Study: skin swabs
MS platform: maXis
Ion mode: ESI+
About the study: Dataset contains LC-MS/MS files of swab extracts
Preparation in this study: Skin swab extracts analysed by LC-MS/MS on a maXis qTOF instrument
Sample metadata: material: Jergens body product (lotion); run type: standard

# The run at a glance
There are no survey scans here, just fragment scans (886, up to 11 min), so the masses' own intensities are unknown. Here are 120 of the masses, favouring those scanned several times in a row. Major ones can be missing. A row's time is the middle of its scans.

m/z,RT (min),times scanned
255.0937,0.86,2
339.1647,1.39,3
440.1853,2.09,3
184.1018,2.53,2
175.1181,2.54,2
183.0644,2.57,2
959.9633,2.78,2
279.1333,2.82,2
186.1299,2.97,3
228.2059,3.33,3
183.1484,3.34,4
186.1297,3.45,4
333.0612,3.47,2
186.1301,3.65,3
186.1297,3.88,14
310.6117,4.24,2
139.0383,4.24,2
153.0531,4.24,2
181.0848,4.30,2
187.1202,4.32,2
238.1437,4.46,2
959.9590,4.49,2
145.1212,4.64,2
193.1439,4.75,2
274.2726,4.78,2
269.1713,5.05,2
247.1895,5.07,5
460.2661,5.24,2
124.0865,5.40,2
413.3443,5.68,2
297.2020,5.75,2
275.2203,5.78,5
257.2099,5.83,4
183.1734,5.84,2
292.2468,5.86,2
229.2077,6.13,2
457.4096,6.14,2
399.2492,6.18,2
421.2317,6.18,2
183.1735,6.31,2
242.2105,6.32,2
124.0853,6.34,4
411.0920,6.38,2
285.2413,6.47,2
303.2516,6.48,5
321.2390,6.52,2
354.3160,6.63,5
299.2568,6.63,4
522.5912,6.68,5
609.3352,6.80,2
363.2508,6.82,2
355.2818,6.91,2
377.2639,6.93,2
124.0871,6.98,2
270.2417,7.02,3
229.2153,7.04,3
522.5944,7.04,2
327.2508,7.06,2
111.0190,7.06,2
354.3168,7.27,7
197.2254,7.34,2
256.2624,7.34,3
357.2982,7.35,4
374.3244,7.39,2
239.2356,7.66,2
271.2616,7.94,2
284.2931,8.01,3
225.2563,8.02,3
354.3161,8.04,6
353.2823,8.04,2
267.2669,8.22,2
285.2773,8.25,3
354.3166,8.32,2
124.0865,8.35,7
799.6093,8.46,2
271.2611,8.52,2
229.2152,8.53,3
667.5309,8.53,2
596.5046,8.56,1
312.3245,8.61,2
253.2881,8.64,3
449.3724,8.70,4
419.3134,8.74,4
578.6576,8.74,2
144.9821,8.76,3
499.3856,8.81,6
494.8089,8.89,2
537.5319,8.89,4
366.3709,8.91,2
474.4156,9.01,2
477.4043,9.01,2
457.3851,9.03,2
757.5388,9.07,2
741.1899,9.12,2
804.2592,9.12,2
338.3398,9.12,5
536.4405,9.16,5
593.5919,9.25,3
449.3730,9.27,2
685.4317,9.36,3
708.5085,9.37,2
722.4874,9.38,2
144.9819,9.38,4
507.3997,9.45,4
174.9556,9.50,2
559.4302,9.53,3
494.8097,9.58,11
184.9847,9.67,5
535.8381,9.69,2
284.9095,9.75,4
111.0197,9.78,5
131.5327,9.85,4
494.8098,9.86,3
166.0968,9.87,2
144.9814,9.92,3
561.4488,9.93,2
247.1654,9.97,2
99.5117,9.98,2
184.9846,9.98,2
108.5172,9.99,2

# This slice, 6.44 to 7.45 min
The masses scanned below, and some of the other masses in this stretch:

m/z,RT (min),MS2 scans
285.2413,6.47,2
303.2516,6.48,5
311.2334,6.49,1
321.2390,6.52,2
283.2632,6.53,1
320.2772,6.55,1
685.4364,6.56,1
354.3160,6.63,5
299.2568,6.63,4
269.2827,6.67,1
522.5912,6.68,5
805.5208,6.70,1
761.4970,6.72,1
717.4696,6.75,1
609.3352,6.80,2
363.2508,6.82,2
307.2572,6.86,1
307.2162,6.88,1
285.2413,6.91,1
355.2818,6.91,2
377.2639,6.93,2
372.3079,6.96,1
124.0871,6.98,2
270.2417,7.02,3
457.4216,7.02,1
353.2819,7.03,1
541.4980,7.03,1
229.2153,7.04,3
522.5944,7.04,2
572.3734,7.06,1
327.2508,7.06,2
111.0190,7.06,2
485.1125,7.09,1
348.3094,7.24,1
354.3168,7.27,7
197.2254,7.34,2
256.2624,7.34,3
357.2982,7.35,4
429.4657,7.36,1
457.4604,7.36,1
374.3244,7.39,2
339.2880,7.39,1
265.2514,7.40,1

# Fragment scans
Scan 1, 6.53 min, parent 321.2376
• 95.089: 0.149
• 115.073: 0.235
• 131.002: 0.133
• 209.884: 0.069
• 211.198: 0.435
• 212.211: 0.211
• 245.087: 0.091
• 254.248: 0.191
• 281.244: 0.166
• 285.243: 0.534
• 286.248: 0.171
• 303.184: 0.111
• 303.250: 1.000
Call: Best ion formula, uncertain: C18H34NaO3+. This ion alone may not settle the call. Much of the strong signal is not assigned to this ion.

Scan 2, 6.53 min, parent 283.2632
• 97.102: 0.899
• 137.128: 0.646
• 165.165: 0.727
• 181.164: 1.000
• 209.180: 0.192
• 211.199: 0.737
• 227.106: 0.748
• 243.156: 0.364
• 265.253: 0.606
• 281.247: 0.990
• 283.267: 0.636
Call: Neutral losses: H2O to 265.253. By mass alone: 165.165 C12H21+, 97.102 C7H13+.

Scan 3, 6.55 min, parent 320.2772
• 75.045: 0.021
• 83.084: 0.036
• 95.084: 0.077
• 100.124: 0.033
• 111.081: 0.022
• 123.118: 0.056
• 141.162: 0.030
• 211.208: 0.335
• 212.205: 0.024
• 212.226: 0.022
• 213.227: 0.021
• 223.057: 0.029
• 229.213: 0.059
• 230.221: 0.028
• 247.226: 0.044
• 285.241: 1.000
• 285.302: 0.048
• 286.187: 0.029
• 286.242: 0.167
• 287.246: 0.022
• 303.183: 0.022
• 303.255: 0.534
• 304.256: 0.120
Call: Likely the lipid MG 14:0 (C17H34O4, [M+NH4]+). (p = 0.73).
Assigned peaks:
303.255: C17H35O4+
285.241: C17H33O3+
247.226: C14H31O3+
123.118: C9H15+
95.084: C7H11+

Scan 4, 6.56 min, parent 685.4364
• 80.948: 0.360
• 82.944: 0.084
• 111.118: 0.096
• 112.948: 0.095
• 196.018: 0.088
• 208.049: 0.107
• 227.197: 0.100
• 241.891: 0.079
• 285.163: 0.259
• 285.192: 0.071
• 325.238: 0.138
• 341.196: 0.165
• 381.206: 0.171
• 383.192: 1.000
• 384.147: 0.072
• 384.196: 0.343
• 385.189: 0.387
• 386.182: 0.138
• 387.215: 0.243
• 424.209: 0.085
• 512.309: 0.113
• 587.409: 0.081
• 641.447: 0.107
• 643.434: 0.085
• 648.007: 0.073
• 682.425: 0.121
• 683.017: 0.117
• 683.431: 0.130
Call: Neutral losses: CO2 to 641.447. By mass alone: 111.118 C8H15+.

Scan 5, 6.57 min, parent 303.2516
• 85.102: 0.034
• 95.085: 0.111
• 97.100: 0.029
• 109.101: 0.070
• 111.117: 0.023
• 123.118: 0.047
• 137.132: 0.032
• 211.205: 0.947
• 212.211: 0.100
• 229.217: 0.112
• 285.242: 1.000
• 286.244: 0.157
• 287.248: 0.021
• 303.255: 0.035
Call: Appears at about the same time as scan 3, and together they fit one molecule, C17H34O4, as [M+NH4]+ there and [M+H]+ here. [M+H]+ of MG 14:0, C17H34O4; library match, given at the level the spectrum supports. Belongs to monoacylglycerol.
Assigned peaks:
303.255: C17H35O4+ precursor
285.242: C17H33O3+
229.217: C14H29O2+
211.205: C14H27O+
137.132: C10H17+
123.118: C9H15+
111.117: C8H15+
109.101: C8H13+
97.100: C7H13+
95.085: C7H11+
85.102: C6H13+

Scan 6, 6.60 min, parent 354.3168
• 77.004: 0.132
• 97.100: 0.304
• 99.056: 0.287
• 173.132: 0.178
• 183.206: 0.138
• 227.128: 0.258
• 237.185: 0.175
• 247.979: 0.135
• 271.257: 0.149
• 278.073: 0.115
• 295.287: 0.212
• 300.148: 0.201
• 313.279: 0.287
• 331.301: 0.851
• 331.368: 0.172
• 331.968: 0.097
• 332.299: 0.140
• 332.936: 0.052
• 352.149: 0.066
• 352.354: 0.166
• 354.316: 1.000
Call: By mass alone: 99.056 C4H7N2O+, 97.100 C7H13+.

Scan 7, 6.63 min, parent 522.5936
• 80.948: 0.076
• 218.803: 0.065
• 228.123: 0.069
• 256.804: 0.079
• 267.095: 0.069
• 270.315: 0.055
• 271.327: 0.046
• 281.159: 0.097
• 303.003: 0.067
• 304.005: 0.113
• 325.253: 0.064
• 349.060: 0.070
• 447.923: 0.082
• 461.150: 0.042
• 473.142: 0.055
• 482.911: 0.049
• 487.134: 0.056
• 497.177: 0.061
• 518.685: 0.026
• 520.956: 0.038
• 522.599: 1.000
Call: Best ion formula, uncertain: C36H76N+. A better scan would help confirm this.

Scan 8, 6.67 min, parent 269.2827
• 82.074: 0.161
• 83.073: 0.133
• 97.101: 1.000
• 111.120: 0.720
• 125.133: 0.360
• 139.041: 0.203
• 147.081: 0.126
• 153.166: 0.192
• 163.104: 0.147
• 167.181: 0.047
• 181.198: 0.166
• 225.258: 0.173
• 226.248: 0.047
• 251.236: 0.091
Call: Ion C18H37O+, likely [M+H]+ of C18H36O; structure open.

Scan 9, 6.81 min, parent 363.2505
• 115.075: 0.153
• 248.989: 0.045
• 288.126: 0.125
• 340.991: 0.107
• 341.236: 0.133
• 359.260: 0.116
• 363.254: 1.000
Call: [M+Na]+ of C20H36O4; best candidate, uncertain: Bis(2-ethylhexyl), CCCCC(CC)COC(=O)C=CC(=O)OCC(CC)CCCC.

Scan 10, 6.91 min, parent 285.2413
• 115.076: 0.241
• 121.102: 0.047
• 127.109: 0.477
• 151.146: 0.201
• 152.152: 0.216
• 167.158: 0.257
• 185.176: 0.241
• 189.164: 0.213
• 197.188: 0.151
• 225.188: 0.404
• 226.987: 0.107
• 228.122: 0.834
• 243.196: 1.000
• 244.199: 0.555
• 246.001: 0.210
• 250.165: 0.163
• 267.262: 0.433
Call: Best ion formula, uncertain: C17H33O3+. Much of the strong signal is not assigned to this ion.

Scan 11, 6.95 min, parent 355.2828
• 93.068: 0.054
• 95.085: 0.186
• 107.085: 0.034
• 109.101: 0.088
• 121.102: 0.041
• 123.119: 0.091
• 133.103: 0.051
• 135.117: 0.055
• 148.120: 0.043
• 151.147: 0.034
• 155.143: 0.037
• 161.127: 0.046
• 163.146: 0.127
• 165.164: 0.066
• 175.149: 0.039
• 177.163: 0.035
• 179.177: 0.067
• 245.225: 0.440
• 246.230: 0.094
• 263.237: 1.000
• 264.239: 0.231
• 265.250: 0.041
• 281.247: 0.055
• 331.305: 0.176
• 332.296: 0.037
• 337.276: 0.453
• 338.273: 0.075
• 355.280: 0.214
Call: Ion C21H39O4+, likely [M+H]+ of C21H38O4; structure open. (p = 0.94). Class: Fatty Acyls.
Assigned peaks:
355.280: C21H39O4+ precursor
337.276: C21H37O3+
281.247: C18H33O2+
265.250: C18H33O+
263.237: C18H31O+
245.225: C18H29+
179.177: C13H23+
165.164: C12H21+
163.146: C12H19+
135.117: C10H15+
133.103: C10H13+
121.102: C9H13+
109.101: C8H13+
95.085: C7H11+
93.068: C7H9+

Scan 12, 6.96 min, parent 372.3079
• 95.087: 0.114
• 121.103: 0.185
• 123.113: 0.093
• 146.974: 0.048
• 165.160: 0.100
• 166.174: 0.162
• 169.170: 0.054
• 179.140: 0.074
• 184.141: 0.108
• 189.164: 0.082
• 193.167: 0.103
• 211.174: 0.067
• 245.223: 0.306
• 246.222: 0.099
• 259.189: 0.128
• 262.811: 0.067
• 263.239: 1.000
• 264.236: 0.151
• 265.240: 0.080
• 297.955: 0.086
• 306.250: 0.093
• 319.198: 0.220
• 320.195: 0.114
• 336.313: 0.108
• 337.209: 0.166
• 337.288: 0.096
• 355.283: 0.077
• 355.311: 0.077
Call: Elutes with scan 11, and the two masses fit one molecule, C21H38O4, as [M+H]+ there and [M+NH4]+ here. That would make the ion C21H42NO4+.
Assigned peaks:
355.283: C21H39O4+
263.239: C18H31O+
259.189: C14H27O4+
245.223: C18H29+
189.164: C14H21+
121.103: C9H13+
95.087: C7H11+

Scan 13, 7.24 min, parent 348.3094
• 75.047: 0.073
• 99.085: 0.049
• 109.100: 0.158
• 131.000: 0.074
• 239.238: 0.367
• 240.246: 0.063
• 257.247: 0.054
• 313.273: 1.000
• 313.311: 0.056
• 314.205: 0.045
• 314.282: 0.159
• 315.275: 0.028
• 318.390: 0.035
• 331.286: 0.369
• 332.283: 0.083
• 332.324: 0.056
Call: Tentatively the lipid MG 16:0 (C19H38O4, [M+NH4]+). (p = 0.55).
Assigned peaks:
332.283: C18H38NO4+
331.286: C19H39O4+
313.273: C19H37O3+
257.247: C16H33O2+
239.238: C16H31O+
109.100: C8H13+

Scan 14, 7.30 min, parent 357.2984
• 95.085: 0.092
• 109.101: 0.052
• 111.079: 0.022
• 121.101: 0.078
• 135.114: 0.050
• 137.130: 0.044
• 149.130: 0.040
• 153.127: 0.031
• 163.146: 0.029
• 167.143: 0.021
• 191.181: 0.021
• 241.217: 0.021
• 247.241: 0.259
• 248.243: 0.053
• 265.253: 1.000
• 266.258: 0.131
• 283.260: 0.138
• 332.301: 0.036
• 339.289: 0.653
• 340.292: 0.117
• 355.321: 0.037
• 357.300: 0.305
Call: [M+H]+ of C21H40O4. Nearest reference: MG 18:1; the fit is partial. Class: monoacylglycerol.
Assigned peaks:
357.300: C21H41O4+ precursor
339.289: C21H39O3+
283.260: C18H35O2+
265.253: C18H33O+
247.241: C18H31+
191.181: C14H23+
167.143: C11H19O+
153.127: C10H17O+
121.101: C9H13+
111.079: C7H11O+
109.101: C8H13+
95.085: C7H11+

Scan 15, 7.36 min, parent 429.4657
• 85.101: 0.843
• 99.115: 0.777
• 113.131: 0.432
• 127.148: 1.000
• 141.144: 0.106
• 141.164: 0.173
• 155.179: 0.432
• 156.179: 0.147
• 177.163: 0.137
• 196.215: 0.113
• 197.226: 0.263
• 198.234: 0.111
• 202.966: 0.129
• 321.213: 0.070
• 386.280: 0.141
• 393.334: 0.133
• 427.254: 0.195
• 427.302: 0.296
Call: By mass alone: 155.179 C11H23+, 141.164 C10H21+, 127.148 C9H19+, 113.131 C8H17+, 99.115 C7H15+, 85.101 C6H13+.

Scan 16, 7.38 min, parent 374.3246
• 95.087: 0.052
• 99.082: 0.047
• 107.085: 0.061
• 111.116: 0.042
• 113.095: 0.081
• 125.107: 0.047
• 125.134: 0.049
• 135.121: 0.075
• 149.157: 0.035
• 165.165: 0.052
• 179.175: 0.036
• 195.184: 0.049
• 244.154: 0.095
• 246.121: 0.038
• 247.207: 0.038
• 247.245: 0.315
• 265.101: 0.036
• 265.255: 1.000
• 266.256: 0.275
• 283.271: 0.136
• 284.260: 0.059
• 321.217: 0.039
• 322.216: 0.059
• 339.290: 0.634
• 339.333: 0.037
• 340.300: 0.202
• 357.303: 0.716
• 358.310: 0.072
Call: Comes out with scan 14, and together they fit one molecule, C21H40O4, as [M+H]+ there and [M+NH4]+ here. Likely the lipid MG 18:1 (C21H40O4, [M+NH4]+). (p = 0.88).
Assigned peaks:
357.303: C21H41O4+
339.290: C21H39O3+
284.260: C17H34NO2+
265.255: C18H33O+
165.165: C12H21+
125.134: C9H17+
113.095: C7H13O+
111.116: C8H15+
107.085: C8H11+
99.082: C6H11O+

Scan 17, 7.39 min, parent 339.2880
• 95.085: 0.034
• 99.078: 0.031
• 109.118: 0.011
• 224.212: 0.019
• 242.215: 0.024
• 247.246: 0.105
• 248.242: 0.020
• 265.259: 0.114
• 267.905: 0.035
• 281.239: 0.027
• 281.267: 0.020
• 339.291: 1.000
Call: Elutes with scan 14, and together they fit one molecule, C21H40O4, as [M+H]+ there and [M+H-H2O]+ here. That would make the ion C21H39O3+.

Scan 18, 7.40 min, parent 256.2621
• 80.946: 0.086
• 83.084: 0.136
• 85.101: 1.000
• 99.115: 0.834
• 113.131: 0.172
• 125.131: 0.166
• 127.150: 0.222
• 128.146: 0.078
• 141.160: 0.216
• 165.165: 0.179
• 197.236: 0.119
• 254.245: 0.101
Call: Ion formula C16H34NO+; adduct and structure open. (p = 1.00).
Assigned peaks:
125.131: C9H17+
113.131: C8H17+
99.115: C7H15+
85.101: C6H13+
83.084: C6H11+

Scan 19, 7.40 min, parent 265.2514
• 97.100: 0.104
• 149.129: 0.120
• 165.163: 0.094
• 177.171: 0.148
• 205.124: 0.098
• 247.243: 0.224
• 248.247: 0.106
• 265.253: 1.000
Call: Best ion formula, uncertain: C18H33O+. May be an in-source fragment. (p = 0.85).
Assigned peaks:
265.253: C18H33O+ precursor
247.243: C18H31+
165.163: C12H21+
97.100: C7H13+

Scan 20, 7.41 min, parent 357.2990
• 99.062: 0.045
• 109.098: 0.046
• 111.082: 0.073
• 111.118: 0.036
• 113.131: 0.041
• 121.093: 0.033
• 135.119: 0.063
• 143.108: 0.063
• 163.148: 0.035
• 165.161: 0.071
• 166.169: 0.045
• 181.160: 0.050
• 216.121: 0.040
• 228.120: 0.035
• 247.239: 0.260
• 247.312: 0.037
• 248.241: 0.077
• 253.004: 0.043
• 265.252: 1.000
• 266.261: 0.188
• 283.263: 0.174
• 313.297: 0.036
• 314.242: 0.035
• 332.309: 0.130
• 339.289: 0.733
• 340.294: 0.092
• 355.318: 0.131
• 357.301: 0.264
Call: Appears at about the same time as scan 16, and together they fit one molecule, C21H40O4, as [M+NH4]+ there and [M+H]+ here. That would make the ion C21H41O4+.
Assigned peaks:
357.301: C21H41O4+ precursor
339.289: C21H39O3+
283.263: C18H35O2+
265.252: C18H33O+
181.160: C12H21O+
143.108: C8H15O2+
113.131: C8H17+
111.082: C7H11O+

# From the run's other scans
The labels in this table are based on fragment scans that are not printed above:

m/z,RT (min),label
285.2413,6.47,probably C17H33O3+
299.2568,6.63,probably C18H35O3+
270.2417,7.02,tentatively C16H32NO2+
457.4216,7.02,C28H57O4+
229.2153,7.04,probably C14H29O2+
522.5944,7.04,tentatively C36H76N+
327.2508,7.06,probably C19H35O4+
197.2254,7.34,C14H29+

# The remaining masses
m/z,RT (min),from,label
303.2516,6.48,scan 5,"putatively MG 14:0, C17H34O4 [M+H]+"
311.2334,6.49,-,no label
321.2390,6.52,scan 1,tentatively C18H34NaO3+ (the spectrum may be mixed)
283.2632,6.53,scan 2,no label
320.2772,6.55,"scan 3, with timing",probably [M+NH4]+ of the molecule that gives 303.2516 (putatively MG 14:0)
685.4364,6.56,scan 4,no label
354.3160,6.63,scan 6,no label
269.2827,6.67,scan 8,probably C18H36O [M+H]+
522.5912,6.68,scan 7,tentatively C36H76N+
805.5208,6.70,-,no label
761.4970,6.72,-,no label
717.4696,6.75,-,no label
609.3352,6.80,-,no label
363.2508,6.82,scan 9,"tentatively Bis(2-ethylhexyl), C20H36O4 [M+Na]+, usually a lab contaminant"
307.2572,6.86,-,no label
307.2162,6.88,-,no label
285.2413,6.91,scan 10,tentatively C17H33O3+ (the spectrum may be mixed)
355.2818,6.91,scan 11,probably C21H38O4 [M+H]+
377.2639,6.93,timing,probably [M+Na]+ of the molecule that gives 355.2818 (C21H38O4)
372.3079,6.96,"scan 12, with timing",probably [M+NH4]+ of the molecule that gives 355.2818 (C21H38O4)
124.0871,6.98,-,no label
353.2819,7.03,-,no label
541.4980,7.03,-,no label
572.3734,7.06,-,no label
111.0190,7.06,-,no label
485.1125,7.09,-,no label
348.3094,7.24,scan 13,"tentatively MG 16:0, C19H38O4 [M+NH4]+"
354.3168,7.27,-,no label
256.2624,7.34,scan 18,C16H34NO+
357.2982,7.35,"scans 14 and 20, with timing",probably [M+H]+ of the molecule that gives 374.3244 (likely MG 18:1)
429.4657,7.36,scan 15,no label
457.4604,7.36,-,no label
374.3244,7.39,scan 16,"likely MG 18:1, C21H40O4 [M+NH4]+"
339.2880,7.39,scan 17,tentatively C21H39O3+
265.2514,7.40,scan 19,tentatively C18H33O+

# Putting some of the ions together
- At 6.48 min, 2 masses probably come from one molecule, putatively MG 14:0 (C17H34O4): 303.2516 [M+H]+ and 320.2772 [M+NH4]+.
- At 6.91 min, 3 masses probably come from one molecule, C21H38O4: 355.2818 [M+H]+, 377.2639 [M+Na]+ and 372.3079 [M+NH4]+.
- At 7.39 min, 2 masses probably come from one molecule, likely MG 18:1 (C21H40O4): 374.3244 [M+NH4]+ and 357.2982 [M+H]+.